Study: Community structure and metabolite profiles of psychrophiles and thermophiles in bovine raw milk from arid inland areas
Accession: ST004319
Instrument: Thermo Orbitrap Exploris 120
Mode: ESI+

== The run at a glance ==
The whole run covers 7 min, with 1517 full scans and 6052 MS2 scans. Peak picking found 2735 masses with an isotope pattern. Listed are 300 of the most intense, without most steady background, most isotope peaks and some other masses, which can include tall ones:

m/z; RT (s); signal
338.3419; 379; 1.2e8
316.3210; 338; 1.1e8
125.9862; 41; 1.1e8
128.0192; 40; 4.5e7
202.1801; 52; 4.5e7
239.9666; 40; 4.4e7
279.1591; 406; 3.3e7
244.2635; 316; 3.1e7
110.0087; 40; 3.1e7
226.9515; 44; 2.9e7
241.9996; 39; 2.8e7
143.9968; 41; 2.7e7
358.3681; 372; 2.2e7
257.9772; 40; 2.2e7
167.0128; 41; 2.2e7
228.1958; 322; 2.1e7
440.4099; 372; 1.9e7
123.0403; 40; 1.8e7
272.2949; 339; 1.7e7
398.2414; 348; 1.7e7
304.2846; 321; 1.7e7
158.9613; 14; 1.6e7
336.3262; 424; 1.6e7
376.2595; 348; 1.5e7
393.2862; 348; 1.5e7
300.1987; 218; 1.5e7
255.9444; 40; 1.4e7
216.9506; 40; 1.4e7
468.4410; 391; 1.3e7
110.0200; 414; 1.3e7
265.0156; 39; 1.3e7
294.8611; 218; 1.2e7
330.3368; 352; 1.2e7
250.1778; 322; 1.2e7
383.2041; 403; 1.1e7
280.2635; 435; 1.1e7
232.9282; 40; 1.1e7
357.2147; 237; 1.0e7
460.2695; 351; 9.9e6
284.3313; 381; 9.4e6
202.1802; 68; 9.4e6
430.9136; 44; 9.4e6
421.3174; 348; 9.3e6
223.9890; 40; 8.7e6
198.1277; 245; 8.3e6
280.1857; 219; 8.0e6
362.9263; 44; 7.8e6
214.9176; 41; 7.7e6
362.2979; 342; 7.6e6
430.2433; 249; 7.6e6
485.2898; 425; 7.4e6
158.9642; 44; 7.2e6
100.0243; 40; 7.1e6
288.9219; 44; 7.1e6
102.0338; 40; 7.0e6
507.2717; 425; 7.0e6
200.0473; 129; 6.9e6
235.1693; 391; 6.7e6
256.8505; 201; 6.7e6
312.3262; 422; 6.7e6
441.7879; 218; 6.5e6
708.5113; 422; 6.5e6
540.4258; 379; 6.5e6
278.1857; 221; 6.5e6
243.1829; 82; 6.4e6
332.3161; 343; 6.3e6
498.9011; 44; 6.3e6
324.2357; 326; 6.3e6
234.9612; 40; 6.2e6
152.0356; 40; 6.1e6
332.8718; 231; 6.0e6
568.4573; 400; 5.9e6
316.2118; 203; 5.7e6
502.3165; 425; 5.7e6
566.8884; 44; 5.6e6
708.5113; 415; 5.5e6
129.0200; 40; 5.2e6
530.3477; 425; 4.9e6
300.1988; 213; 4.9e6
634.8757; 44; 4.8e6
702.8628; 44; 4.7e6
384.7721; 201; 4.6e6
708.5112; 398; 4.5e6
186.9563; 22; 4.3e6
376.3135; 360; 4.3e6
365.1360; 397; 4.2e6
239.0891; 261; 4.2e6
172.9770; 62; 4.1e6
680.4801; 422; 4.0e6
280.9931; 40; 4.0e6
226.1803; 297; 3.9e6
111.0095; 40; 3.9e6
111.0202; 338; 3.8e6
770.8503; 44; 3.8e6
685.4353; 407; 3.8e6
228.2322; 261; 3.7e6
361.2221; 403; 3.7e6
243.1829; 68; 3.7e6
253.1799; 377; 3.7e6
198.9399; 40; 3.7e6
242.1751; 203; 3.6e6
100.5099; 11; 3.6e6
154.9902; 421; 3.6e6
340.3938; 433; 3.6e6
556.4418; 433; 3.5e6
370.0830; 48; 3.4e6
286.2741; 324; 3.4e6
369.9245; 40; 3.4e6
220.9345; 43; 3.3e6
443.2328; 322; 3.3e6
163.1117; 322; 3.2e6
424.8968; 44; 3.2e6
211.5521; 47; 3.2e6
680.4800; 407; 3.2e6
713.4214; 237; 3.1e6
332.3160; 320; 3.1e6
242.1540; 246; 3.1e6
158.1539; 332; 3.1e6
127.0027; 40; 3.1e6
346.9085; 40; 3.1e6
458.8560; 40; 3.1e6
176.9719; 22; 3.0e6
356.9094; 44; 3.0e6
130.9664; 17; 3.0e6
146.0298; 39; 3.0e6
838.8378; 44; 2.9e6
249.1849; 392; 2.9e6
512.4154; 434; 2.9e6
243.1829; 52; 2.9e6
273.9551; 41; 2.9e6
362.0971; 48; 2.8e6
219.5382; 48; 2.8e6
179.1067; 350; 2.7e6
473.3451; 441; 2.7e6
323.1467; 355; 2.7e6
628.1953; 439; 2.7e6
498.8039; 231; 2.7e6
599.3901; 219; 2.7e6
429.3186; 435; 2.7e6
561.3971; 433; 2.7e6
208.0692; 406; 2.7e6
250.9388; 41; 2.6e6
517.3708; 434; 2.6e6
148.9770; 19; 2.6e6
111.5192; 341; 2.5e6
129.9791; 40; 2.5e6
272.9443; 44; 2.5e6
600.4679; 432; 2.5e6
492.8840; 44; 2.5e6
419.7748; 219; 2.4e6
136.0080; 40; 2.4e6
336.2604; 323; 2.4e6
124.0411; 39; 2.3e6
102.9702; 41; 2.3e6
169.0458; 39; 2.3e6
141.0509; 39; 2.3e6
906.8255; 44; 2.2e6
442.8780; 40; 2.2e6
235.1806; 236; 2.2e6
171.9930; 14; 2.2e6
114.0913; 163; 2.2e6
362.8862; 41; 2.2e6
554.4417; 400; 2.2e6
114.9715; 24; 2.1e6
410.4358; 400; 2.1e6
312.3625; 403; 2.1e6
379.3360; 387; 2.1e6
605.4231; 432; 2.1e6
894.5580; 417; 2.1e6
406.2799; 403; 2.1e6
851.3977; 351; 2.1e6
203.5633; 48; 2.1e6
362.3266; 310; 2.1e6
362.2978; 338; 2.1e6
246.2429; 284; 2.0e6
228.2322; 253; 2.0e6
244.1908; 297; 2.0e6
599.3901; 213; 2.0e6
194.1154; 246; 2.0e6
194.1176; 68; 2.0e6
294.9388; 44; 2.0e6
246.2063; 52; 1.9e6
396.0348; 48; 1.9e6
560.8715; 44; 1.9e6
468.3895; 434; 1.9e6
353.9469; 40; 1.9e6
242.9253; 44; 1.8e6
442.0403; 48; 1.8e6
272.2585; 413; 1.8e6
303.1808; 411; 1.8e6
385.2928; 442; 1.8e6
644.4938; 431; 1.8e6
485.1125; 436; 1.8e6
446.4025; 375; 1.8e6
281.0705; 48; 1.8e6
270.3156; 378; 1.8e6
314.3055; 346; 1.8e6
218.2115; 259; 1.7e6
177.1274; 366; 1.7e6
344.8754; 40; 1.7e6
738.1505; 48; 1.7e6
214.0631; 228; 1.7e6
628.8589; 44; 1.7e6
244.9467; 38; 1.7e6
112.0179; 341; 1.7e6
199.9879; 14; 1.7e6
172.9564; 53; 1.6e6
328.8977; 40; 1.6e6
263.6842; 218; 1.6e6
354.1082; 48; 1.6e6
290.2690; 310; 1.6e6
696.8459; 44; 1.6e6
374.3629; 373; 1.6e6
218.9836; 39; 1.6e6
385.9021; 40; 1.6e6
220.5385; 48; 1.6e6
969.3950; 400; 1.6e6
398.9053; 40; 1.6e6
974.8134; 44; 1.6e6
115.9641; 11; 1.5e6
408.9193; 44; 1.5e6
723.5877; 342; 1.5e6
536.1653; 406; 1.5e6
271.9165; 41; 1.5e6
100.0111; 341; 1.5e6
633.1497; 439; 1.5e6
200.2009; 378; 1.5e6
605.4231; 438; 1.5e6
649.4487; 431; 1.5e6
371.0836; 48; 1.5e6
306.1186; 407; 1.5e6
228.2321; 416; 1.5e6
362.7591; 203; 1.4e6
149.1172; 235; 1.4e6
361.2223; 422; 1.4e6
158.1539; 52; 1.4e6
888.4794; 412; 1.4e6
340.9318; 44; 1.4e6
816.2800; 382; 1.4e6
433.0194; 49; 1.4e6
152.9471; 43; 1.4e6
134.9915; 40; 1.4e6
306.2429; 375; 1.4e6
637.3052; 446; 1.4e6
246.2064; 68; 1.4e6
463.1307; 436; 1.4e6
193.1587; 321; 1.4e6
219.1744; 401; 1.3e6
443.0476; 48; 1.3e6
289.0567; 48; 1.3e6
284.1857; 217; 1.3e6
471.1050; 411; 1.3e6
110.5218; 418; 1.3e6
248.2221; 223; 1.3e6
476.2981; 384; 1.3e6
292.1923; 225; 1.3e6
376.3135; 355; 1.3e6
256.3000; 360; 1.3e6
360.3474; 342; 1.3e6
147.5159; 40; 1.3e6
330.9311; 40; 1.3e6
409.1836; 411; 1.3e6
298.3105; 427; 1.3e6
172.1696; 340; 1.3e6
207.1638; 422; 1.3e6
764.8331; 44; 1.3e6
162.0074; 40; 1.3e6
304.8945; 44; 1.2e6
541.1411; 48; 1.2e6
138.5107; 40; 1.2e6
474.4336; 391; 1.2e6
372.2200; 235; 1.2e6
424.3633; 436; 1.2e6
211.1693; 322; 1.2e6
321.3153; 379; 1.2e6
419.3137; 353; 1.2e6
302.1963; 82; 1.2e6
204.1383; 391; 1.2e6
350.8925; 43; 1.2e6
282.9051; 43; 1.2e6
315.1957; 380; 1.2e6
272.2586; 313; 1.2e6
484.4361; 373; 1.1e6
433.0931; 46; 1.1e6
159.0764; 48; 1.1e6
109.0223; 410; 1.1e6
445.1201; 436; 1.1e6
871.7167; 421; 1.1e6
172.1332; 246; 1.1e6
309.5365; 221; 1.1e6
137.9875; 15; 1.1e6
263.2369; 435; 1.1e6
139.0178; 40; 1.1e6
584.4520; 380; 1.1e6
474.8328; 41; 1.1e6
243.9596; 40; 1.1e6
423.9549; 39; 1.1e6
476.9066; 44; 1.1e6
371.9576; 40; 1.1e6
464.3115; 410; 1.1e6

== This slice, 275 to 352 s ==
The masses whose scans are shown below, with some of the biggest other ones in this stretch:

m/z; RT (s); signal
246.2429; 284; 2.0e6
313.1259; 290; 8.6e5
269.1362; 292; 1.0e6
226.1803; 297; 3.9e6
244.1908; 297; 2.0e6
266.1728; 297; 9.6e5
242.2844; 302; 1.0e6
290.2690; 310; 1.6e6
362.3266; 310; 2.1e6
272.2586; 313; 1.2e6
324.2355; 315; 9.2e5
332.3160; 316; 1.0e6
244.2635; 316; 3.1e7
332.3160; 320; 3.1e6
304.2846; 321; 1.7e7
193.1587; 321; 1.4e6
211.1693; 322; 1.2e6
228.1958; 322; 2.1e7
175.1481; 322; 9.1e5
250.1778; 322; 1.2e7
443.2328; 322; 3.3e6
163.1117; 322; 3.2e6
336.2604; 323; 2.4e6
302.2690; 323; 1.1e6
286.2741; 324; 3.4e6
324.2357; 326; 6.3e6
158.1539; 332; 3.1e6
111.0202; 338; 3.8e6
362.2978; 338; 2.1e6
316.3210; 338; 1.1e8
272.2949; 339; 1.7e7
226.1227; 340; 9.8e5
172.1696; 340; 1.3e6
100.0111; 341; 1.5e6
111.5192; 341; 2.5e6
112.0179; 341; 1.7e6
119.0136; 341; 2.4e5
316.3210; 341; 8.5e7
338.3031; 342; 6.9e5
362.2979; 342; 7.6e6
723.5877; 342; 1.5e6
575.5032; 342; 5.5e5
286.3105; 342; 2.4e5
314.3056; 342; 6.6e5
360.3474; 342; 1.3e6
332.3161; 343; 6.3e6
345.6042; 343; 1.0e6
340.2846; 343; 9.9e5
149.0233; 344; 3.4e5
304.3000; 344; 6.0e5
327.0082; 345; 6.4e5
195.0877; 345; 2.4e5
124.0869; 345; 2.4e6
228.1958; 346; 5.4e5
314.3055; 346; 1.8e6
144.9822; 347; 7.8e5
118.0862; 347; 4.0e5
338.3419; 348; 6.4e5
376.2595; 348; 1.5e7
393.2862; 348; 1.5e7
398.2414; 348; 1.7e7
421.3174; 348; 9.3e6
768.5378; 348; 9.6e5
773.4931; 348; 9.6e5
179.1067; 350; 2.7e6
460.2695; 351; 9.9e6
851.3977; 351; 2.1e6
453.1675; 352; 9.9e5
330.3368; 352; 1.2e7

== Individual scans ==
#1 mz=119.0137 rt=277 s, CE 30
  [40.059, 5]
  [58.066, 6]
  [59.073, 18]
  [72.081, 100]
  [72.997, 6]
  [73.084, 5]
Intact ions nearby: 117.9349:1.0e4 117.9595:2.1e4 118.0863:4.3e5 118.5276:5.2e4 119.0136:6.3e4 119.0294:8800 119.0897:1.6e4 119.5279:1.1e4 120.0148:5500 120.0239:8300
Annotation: No confident match or formula. The spectrum may be mixed.

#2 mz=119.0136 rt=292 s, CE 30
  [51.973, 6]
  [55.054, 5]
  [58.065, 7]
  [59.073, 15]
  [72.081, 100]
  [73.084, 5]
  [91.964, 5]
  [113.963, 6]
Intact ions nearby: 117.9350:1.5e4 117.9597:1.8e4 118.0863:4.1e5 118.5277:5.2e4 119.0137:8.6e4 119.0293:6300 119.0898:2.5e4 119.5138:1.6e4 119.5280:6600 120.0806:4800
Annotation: Unassigned. The spectrum may be mixed.

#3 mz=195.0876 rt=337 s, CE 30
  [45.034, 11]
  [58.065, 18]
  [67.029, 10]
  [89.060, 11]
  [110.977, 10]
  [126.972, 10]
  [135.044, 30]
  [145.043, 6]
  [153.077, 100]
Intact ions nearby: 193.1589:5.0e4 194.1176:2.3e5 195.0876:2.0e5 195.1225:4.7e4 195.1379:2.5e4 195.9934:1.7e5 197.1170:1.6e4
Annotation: The ion is C8H11N4O2+. Confidence 0.93.
Assigned peaks: 45.034 = C2H5O+; 58.065 = C3H8N+; 67.029 = C3H3N2+; 153.077 = C6H9N4O+ (C2H2O lost)

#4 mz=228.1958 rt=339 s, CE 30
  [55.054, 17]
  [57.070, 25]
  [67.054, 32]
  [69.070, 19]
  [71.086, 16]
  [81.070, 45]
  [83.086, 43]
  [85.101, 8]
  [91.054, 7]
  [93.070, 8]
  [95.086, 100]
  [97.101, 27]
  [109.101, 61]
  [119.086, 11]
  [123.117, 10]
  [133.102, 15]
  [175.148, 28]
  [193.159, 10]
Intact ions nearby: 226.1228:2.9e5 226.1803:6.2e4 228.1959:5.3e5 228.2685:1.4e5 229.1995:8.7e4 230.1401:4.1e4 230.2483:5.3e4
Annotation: The ion is C13H26NO2+. Confidence 1.00.
Assigned peaks: 55.054 = C4H7+; 57.070 = C4H9+; 67.054 = C5H7+; 69.070 = C5H9+; 71.086 = C5H11+; 81.070 = C6H9+; 83.086 = C6H11+; 85.101 = C6H13+; 91.054 = C7H7+; 93.070 = C7H9+; 95.086 = C7H11+; 97.101 = C7H13+; 109.101 = C8H13+; 119.086 = C9H11+; 123.117 = C9H15+; 133.102 = C10H13+; 175.148 = C13H19+ (2 H2O + NH3 lost); 193.159 = C13H21O+ (H2O + NH3 lost)

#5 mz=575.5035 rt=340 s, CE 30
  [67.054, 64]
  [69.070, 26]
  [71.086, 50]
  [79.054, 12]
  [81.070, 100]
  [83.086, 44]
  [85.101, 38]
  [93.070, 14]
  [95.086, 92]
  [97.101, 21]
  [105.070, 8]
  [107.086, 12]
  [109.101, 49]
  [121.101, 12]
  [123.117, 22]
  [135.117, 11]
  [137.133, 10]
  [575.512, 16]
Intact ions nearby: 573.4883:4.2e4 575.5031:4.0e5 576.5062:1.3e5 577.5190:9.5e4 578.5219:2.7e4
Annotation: The ion is C37H67O4+. Confidence 1.00. Class: Glycerolipids.
Assigned peaks: 67.054 = C5H7+; 69.070 = C5H9+; 71.086 = C5H11+; 79.054 = C6H7+; 81.070 = C6H9+; 83.086 = C6H11+; 85.101 = C6H13+; 93.070 = C7H9+; 95.086 = C7H11+; 97.101 = C7H13+; 105.070 = C8H9+; 107.086 = C8H11+; 109.101 = C8H13+; 121.101 = C9H13+; 123.117 = C9H15+; 135.117 = C10H15+; 137.133 = C10H17+

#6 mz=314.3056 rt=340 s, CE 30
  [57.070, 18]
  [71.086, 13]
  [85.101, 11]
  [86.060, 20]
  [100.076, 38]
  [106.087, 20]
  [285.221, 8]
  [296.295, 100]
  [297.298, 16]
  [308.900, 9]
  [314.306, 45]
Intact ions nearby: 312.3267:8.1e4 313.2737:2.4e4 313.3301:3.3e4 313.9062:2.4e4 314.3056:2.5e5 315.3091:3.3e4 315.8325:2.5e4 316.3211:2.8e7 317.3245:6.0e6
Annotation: Ion C19H40NO2+, likely [M+H]+ of C19H39NO2; structure open. Confidence 0.86.
Assigned peaks: 57.070 = C4H9+; 71.086 = C5H11+; 85.101 = C6H13+; 86.060 = C4H8NO+; 100.076 = C5H10NO+; 106.087 = C4H12NO2+; 296.295 = C19H38NO+ (H2O lost); 314.306 = precursor

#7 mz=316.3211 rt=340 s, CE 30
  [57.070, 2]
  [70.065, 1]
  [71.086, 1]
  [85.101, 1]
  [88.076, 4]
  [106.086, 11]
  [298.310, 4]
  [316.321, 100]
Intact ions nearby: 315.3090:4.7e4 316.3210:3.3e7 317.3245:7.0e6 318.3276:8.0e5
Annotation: The ion is C19H42NO2+. Confidence 1.00.
Assigned peaks: 57.070 = C4H9+; 71.086 = C5H11+; 85.101 = C6H13+; 298.310 = C19H40NO+ (H2O lost); 316.321 = precursor

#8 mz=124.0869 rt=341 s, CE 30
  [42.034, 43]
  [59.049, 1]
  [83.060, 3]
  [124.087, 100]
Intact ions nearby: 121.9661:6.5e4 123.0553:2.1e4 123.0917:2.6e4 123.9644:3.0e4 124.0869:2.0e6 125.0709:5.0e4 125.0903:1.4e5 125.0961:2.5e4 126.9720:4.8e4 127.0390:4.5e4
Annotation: Ion C6H10N3+, likely [M+H]+ of C6H9N3; structure open. Confidence 0.92.
Assigned peaks: 42.034 = C2H4N+ (C4H6N2 lost); 83.060 = C4H7N2+ (C2H3N lost); 124.087 = precursor
Ranked candidates for C6H9N3 [M+H]+: 2,4,6-trimethyl-1,3,5-triazine, Cc1nc(C)nc(C)n1, p=43%; 3,3'-Iminobispropanenitrile, N#CCCNCCC#N, p=10%; 2,5-dimethylpyrimidin-4-amine, Cc1ncc(C)c(N)n1, p=3%; other, p=44%

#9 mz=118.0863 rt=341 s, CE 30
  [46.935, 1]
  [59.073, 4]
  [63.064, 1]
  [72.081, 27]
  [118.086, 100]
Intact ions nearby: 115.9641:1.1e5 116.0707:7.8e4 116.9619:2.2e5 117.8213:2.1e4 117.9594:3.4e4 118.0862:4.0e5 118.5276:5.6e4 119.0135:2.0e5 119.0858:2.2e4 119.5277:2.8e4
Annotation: The ion is C5H12NO2+. Confidence 1.00.
Assigned peaks: 72.081 = C4H10N+ (CH2O2 lost); 118.086 = precursor

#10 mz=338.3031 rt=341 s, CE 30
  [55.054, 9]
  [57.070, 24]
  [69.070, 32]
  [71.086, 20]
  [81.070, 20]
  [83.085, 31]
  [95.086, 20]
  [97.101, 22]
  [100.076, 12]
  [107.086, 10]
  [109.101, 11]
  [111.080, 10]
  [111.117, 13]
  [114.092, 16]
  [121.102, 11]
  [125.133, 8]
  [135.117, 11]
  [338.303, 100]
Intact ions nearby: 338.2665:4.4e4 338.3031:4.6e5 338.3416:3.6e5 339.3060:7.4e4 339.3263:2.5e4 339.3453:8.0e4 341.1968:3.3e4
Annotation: The ion is C19H41NNaO2+. Another ion of the same compound would help confirm this. Confidence 0.98.
Assigned peaks: 55.054 = C4H7+; 57.070 = C4H9+; 69.070 = C5H9+; 71.086 = C5H11+; 81.070 = C6H9+; 83.085 = C6H11+; 95.086 = C7H11+; 97.101 = C7H13+; 100.076 = C5H10NO+; 107.086 = C8H11+; 109.101 = C8H13+; 111.080 = C7H11O+; 111.117 = C8H15+; 114.092 = C6H12NO+; 121.102 = C9H13+; 125.133 = C9H17+; 135.117 = C10H15+; 338.303 = precursor

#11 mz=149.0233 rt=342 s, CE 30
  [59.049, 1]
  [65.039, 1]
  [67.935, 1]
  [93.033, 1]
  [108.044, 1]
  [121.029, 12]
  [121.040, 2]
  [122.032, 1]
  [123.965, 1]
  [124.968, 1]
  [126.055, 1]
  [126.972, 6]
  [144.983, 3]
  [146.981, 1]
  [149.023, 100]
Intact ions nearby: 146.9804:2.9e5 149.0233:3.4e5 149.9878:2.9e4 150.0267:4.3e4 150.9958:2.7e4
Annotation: The ion is C8H5O3+. Possibly formed in the source. Confidence 1.00.
Assigned peaks: 65.039 = C5H5+ (C3O3 lost); 93.033 = C6H5O+ (C2O2 lost); 121.029 = C7H5O2+ (CO lost); 149.023 = precursor

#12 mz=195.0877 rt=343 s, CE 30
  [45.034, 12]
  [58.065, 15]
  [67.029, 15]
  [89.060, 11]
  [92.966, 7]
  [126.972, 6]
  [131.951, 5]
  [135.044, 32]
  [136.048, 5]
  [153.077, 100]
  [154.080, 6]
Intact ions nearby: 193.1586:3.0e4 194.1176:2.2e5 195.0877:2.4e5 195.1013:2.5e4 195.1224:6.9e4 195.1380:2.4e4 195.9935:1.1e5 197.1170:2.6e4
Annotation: The ion is C8H11N4O2+. Confidence 0.93.
Assigned peaks: 45.034 = C2H5O+; 58.065 = C3H8N+; 67.029 = C3H3N2+; 153.077 = C6H9N4O+ (C2H2O lost)

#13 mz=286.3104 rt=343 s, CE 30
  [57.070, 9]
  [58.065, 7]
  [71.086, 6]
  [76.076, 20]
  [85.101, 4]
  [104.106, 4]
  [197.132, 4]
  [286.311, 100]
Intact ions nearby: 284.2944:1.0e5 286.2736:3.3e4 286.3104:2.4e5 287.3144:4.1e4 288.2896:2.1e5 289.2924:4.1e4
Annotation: The ion is C18H40NO+. Confidence 0.94.
Assigned peaks: 57.070 = C4H9+; 58.065 = C3H8N+; 71.086 = C5H11+; 76.076 = C3H10NO+; 85.101 = C6H13+; 286.311 = precursor

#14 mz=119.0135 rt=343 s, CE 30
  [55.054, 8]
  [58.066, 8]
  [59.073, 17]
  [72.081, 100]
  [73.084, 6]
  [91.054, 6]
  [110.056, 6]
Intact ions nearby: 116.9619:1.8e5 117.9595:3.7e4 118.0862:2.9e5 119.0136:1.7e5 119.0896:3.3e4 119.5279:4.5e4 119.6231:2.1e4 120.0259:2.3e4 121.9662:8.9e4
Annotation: No annotation.

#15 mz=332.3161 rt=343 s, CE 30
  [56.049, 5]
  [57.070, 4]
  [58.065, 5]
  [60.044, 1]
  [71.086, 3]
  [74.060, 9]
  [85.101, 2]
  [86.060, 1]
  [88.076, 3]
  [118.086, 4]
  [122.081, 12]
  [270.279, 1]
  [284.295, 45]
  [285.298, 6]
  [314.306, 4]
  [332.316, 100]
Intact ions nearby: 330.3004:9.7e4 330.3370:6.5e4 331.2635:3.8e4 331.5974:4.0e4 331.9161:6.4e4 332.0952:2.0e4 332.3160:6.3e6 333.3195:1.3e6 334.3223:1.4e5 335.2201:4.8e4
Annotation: The ion is C19H42NO3+. Confidence 0.97. Class: Organonitrogen compounds.
Assigned peaks: 56.049 = C3H6N+; 57.070 = C4H9+; 58.065 = C3H8N+; 71.086 = C5H11+; 74.060 = C3H8NO+; 88.076 = C4H10NO+; 118.086 = C5H12NO2+; 122.081 = C4H12NO3+; 284.295 = C18H38NO+ (CH4O2 lost); 314.306 = C19H40NO2+ (H2O lost); 332.316 = precursor
Ranked candidates for C19H42NO3 [M]+: CCCCCCCCCCCCCCC[N+](O)(CCO)CCO (in silico), p=14%; other, p=86%

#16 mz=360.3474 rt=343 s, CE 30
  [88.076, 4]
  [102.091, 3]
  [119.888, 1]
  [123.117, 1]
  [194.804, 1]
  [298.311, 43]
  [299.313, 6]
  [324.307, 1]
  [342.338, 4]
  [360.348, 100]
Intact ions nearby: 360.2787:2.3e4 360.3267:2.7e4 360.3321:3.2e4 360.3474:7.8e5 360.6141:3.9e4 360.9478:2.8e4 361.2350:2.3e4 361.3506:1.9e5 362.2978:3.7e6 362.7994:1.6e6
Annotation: Ion C21H46NO3+, likely [M+H]+ of C21H45NO3; structure open. Confidence 0.88.
Assigned peaks: 88.076 = C4H10NO+; 102.091 = C5H12NO+; 298.311 = C19H40NO+ (C2H6O2 lost); 342.338 = C21H44NO2+ (H2O lost); 360.348 = precursor
Ranked candidates for C21H45NO3 [M+H]+: CCCCCCCCCCCCCCCN(CCO)CCOCCO (in silico), p=21%; other, p=79%

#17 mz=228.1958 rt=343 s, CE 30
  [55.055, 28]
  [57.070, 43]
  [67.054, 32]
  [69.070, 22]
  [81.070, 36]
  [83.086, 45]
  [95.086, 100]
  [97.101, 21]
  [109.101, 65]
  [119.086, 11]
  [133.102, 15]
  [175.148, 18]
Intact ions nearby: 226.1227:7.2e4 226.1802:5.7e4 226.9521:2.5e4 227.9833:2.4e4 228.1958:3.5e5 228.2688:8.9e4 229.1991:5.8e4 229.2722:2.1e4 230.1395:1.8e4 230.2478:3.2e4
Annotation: The ion is C13H26NO2+. Confidence 1.00.
Assigned peaks: 55.055 = C4H7+; 57.070 = C4H9+; 67.054 = C5H7+; 69.070 = C5H9+; 81.070 = C6H9+; 83.086 = C6H11+; 95.086 = C7H11+; 97.101 = C7H13+; 109.101 = C8H13+; 119.086 = C9H11+; 175.148 = C13H19+ (2 H2O + NH3 lost)

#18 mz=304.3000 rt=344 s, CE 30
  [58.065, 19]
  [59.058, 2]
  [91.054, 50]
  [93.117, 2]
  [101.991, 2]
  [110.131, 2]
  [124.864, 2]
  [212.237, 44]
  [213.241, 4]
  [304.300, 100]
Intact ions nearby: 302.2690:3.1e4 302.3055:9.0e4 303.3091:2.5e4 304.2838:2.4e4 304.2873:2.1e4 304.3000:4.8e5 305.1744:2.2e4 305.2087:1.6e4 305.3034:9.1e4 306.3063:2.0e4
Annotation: Benzododecinium, CCCCCCCCCCCC[N+](C)(C)Cc1ccccc1 or a close isomer (C21H38N, [M]+). Confidence 0.95.
Assigned peaks: 58.065 = C3H8N+; 91.054 = C7H7+; 212.237 = C14H30N+ (C7H8 lost); 304.300 = precursor

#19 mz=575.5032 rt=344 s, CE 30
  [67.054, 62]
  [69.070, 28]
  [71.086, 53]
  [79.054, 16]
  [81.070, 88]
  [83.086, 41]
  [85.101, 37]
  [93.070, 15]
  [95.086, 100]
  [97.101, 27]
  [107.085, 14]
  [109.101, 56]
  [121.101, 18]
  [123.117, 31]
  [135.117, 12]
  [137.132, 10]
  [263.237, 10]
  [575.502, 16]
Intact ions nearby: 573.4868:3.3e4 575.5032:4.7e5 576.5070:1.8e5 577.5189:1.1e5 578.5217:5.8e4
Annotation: The ion is C37H67O4+. Confidence 1.00.
Assigned peaks: 67.054 = C5H7+; 69.070 = C5H9+; 71.086 = C5H11+; 79.054 = C6H7+; 81.070 = C6H9+; 83.086 = C6H11+; 85.101 = C6H13+; 93.070 = C7H9+; 95.086 = C7H11+; 97.101 = C7H13+; 107.085 = C8H11+; 109.101 = C8H13+; 121.101 = C9H13+; 123.117 = C9H15+; 135.117 = C10H15+; 137.132 = C10H17+; 263.237 = C18H31O+; 575.502 = precursor

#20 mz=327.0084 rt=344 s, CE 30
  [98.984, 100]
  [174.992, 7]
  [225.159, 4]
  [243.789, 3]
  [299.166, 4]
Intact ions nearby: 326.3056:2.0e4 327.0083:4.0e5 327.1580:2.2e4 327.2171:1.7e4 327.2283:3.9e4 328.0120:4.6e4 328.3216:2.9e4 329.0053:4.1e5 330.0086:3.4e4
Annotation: The ion is C9H19Cl3O4P+. Confidence 0.95. Class: Organic phosphoric acids and derivatives.
Ranked candidates for C9H18Cl3O4P [M+H]+: Tris(1-chloro-2-propyl)phosphate, CC(CCl)OP(=O)(OC(C)CCl)OC(C)CCl, p=42%; Tris(2-chloropropyl) phosphate, CC(Cl)COP(=O)(OCC(C)Cl)OCC(C)Cl, p=11%; other, p=47%

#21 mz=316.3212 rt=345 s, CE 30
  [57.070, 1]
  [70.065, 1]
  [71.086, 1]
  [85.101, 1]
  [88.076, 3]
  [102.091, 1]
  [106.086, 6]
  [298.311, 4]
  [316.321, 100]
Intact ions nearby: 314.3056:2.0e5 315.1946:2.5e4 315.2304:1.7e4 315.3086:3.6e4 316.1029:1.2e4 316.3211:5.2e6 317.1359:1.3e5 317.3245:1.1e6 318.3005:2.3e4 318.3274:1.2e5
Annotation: The ion is C19H42NO2+. Confidence 1.00.
Assigned peaks: 57.070 = C4H9+; 71.086 = C5H11+; 85.101 = C6H13+; 298.311 = C19H40NO+ (H2O lost); 316.321 = precursor

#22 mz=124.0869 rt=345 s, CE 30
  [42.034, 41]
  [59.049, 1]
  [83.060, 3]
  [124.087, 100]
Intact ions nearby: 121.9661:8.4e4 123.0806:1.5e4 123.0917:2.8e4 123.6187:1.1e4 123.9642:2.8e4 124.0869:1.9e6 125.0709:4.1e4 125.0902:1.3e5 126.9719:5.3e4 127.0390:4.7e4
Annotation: Ion C6H10N3+, likely [M+H]+ of C6H9N3; structure open. Confidence 0.92.
Assigned peaks: 42.034 = C2H4N+ (C4H6N2 lost); 83.060 = C4H7N2+ (C2H3N lost); 124.087 = precursor
Ranked candidates for C6H9N3 [M+H]+: 2,4,6-trimethyl-1,3,5-triazine, Cc1nc(C)nc(C)n1, p=43%; 3,3'-Iminobispropanenitrile, N#CCCNCCC#N, p=10%; 2,5-dimethylpyrimidin-4-amine, Cc1ncc(C)c(N)n1, p=3%; other, p=44%

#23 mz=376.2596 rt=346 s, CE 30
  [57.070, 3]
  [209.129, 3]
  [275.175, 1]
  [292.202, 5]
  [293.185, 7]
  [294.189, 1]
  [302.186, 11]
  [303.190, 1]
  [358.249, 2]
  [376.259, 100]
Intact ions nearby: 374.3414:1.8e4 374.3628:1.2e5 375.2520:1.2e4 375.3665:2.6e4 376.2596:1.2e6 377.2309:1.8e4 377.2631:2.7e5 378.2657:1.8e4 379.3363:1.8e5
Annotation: The ion is C21H34N3O3+. Confidence 0.93.
Assigned peaks: 57.070 = C4H9+; 209.129 = C11H17N2O2+; 275.175 = C16H23N2O2+; 292.202 = C16H26N3O2+ (C5H8O lost); 293.185 = C16H25N2O3+ (C5H9N lost); 302.186 = C17H24N3O2+ (C4H10O lost); 358.249 = C21H32N3O2+ (H2O lost); 376.259 = precursor

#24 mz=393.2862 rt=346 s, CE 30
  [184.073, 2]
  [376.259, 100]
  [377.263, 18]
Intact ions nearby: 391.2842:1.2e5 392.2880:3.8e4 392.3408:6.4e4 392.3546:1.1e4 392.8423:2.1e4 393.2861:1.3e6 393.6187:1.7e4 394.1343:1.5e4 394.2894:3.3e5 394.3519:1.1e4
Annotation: Appears at about the same time as scan 23, and the two masses fit one molecule, C21H33N3O3, as [M+H]+ there and [M+NH4]+ here. Tentatively CC(C)(C)C(=O)Nc1cc(NC(=O)C(C)(C)C)cc(NC(=O)C(C)(C)C)c1 (C21H33N3O3, [M+NH4]+). Another ion of the same compound would help confirm this. Confidence 0.68.
Assigned peaks: 376.259 = C21H34N3O3+ (NH3 lost)

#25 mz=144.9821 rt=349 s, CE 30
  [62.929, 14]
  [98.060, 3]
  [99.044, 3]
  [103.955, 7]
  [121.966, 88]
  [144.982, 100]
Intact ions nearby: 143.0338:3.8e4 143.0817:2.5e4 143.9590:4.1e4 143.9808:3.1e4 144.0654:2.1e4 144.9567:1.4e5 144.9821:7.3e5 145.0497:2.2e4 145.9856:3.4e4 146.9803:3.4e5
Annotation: Likely inorganic or metal-containing ion. Confidence 0.80.

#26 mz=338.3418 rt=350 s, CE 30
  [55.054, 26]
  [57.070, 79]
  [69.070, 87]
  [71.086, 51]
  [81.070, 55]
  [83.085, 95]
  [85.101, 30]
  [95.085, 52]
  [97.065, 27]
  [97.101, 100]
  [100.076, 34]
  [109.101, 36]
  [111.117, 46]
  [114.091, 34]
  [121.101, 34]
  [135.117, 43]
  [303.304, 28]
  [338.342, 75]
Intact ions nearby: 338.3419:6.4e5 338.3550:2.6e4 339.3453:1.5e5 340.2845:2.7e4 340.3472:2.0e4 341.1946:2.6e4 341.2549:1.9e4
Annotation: Ion C22H44NO+, likely [M+H]+ of C22H43NO; structure open. Confidence 0.94.
Assigned peaks: 55.054 = C4H7+; 57.070 = C4H9+; 69.070 = C5H9+; 71.086 = C5H11+; 81.070 = C6H9+; 83.085 = C6H11+; 85.101 = C6H13+; 95.085 = C7H11+; 97.065 = C6H9O+; 97.101 = C7H13+; 100.076 = C5H10NO+; 109.101 = C8H13+; 111.117 = C8H15+; 114.091 = C6H12NO+; 121.101 = C9H13+; 135.117 = C10H15+; 303.304 = C22H39+ (H2O + NH3 lost); 338.342 = precursor

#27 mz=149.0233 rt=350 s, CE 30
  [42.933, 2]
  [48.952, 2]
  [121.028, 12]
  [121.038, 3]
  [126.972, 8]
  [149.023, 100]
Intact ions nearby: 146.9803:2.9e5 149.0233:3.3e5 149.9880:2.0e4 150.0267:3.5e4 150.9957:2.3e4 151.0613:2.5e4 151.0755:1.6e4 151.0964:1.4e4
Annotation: The ion is C8H5O3+.

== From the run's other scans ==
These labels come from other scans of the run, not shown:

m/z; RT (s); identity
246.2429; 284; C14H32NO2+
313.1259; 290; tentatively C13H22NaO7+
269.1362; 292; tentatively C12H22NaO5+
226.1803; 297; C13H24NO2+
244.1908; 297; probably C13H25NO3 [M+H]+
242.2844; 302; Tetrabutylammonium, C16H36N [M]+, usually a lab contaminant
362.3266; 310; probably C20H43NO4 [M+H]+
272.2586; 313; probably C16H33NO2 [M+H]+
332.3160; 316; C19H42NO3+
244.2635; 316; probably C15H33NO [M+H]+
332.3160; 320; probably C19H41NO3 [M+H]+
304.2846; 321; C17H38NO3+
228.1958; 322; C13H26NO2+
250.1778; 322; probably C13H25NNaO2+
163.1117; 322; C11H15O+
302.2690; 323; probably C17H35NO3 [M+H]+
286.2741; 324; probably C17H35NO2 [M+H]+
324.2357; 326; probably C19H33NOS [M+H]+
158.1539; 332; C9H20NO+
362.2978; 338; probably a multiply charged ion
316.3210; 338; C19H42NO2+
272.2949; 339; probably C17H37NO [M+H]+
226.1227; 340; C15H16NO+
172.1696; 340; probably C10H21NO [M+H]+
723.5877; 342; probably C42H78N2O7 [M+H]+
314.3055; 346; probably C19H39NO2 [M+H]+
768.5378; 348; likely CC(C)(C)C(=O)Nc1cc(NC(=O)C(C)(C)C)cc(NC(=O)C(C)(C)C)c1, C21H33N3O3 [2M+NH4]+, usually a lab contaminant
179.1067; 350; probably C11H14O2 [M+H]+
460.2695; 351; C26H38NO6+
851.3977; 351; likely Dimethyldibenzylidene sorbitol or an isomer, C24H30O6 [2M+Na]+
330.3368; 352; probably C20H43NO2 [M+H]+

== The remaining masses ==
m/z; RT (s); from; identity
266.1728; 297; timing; probably [M+Na]+ of the molecule that gives 244.1908 (C13H25NO3)
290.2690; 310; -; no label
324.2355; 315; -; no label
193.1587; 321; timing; probably [M+H-H2O]+ of the molecule that gives 228.1958 (C13H22O2)
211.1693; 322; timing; probably [M+H]+ of the molecule that gives 228.1958 (C13H22O2)
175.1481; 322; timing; probably [M+H-2H2O]+ of the molecule that gives 228.1958 (C13H22O2)
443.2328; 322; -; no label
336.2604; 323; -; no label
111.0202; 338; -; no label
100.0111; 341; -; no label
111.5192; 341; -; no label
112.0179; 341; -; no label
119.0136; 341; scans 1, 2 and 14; no label
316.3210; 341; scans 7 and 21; C19H42NO2+
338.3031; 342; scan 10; probably C19H41NNaO2+
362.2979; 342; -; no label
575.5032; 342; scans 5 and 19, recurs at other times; C37H67O4+ (perhaps background, or a peak's tail)
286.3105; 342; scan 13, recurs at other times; C18H40NO+ (perhaps background, or a peak's tail)
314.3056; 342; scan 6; probably C19H39NO2 [M+H]+
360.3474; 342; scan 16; probably C21H45NO3 [M+H]+
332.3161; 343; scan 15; C19H42NO3+
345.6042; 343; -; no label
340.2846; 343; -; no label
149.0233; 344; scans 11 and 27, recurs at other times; C8H5O3+ (perhaps background, or a peak's tail)
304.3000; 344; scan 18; Benzododecinium or an isomer, C21H38N [M]+, usually a lab contaminant
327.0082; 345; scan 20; C9H19Cl3O4P+
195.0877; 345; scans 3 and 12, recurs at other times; C8H11N4O2+ (perhaps background, or a peak's tail)
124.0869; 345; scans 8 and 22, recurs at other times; probably C6H9N3 [M+H]+ (perhaps background, or a peak's tail)
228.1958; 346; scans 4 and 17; C13H26NO2+
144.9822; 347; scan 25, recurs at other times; probably an inorganic or metal-containing ion (perhaps background, or a peak's tail)
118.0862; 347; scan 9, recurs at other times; C5H12NO2+ (perhaps background, or a peak's tail)
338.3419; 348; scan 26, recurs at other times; probably C22H43NO [M+H]+ (perhaps background, or a peak's tail)
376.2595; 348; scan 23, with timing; probably [M+H]+ of the molecule that gives 768.5378 (C21H33N3O3), usually a lab contaminant
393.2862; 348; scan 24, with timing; probably [M+NH4]+ of the molecule that gives 768.5378 (C21H33N3O3), usually a lab contaminant
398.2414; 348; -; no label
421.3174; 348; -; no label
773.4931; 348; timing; probably [2M+Na]+ of the molecule that gives 768.5378 (C21H33N3O3), usually a lab contaminant
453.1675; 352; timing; probably [M+K]+ of the molecule that gives 851.3977 (likely Dimethyldibenzylidene sorbitol or an isomer)

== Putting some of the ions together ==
- At 297 s, 2 masses probably come from one molecule, C13H25NO3: 244.1908 [M+H]+ and 266.1728 [M+Na]+.
- At 322 s, 4 masses probably come from one molecule, C13H22O2: 228.1958 [M+NH4]+, 211.1693 [M+H]+, 193.1587 [M+H-H2O]+ and 175.1481 [M+H-2H2O]+.
- At 348 s, 4 masses probably come from one molecule, likely CC(C)(C)C(=O)Nc1cc(NC(=O)C(C)(C)C)cc(NC(=O)C(C)(C)C)c1 (C21H33N3O3), usually a lab contaminant: 768.5378 [2M+NH4]+, 376.2595 [M+H]+, 393.2862 [M+NH4]+ and 773.4931 [2M+Na]+.
- At 351 s, 2 masses probably come from one molecule, likely Dimethyldibenzylidene sorbitol or an isomer (C24H30O6): 851.3977 [2M+Na]+ and 453.1675 [M+K]+.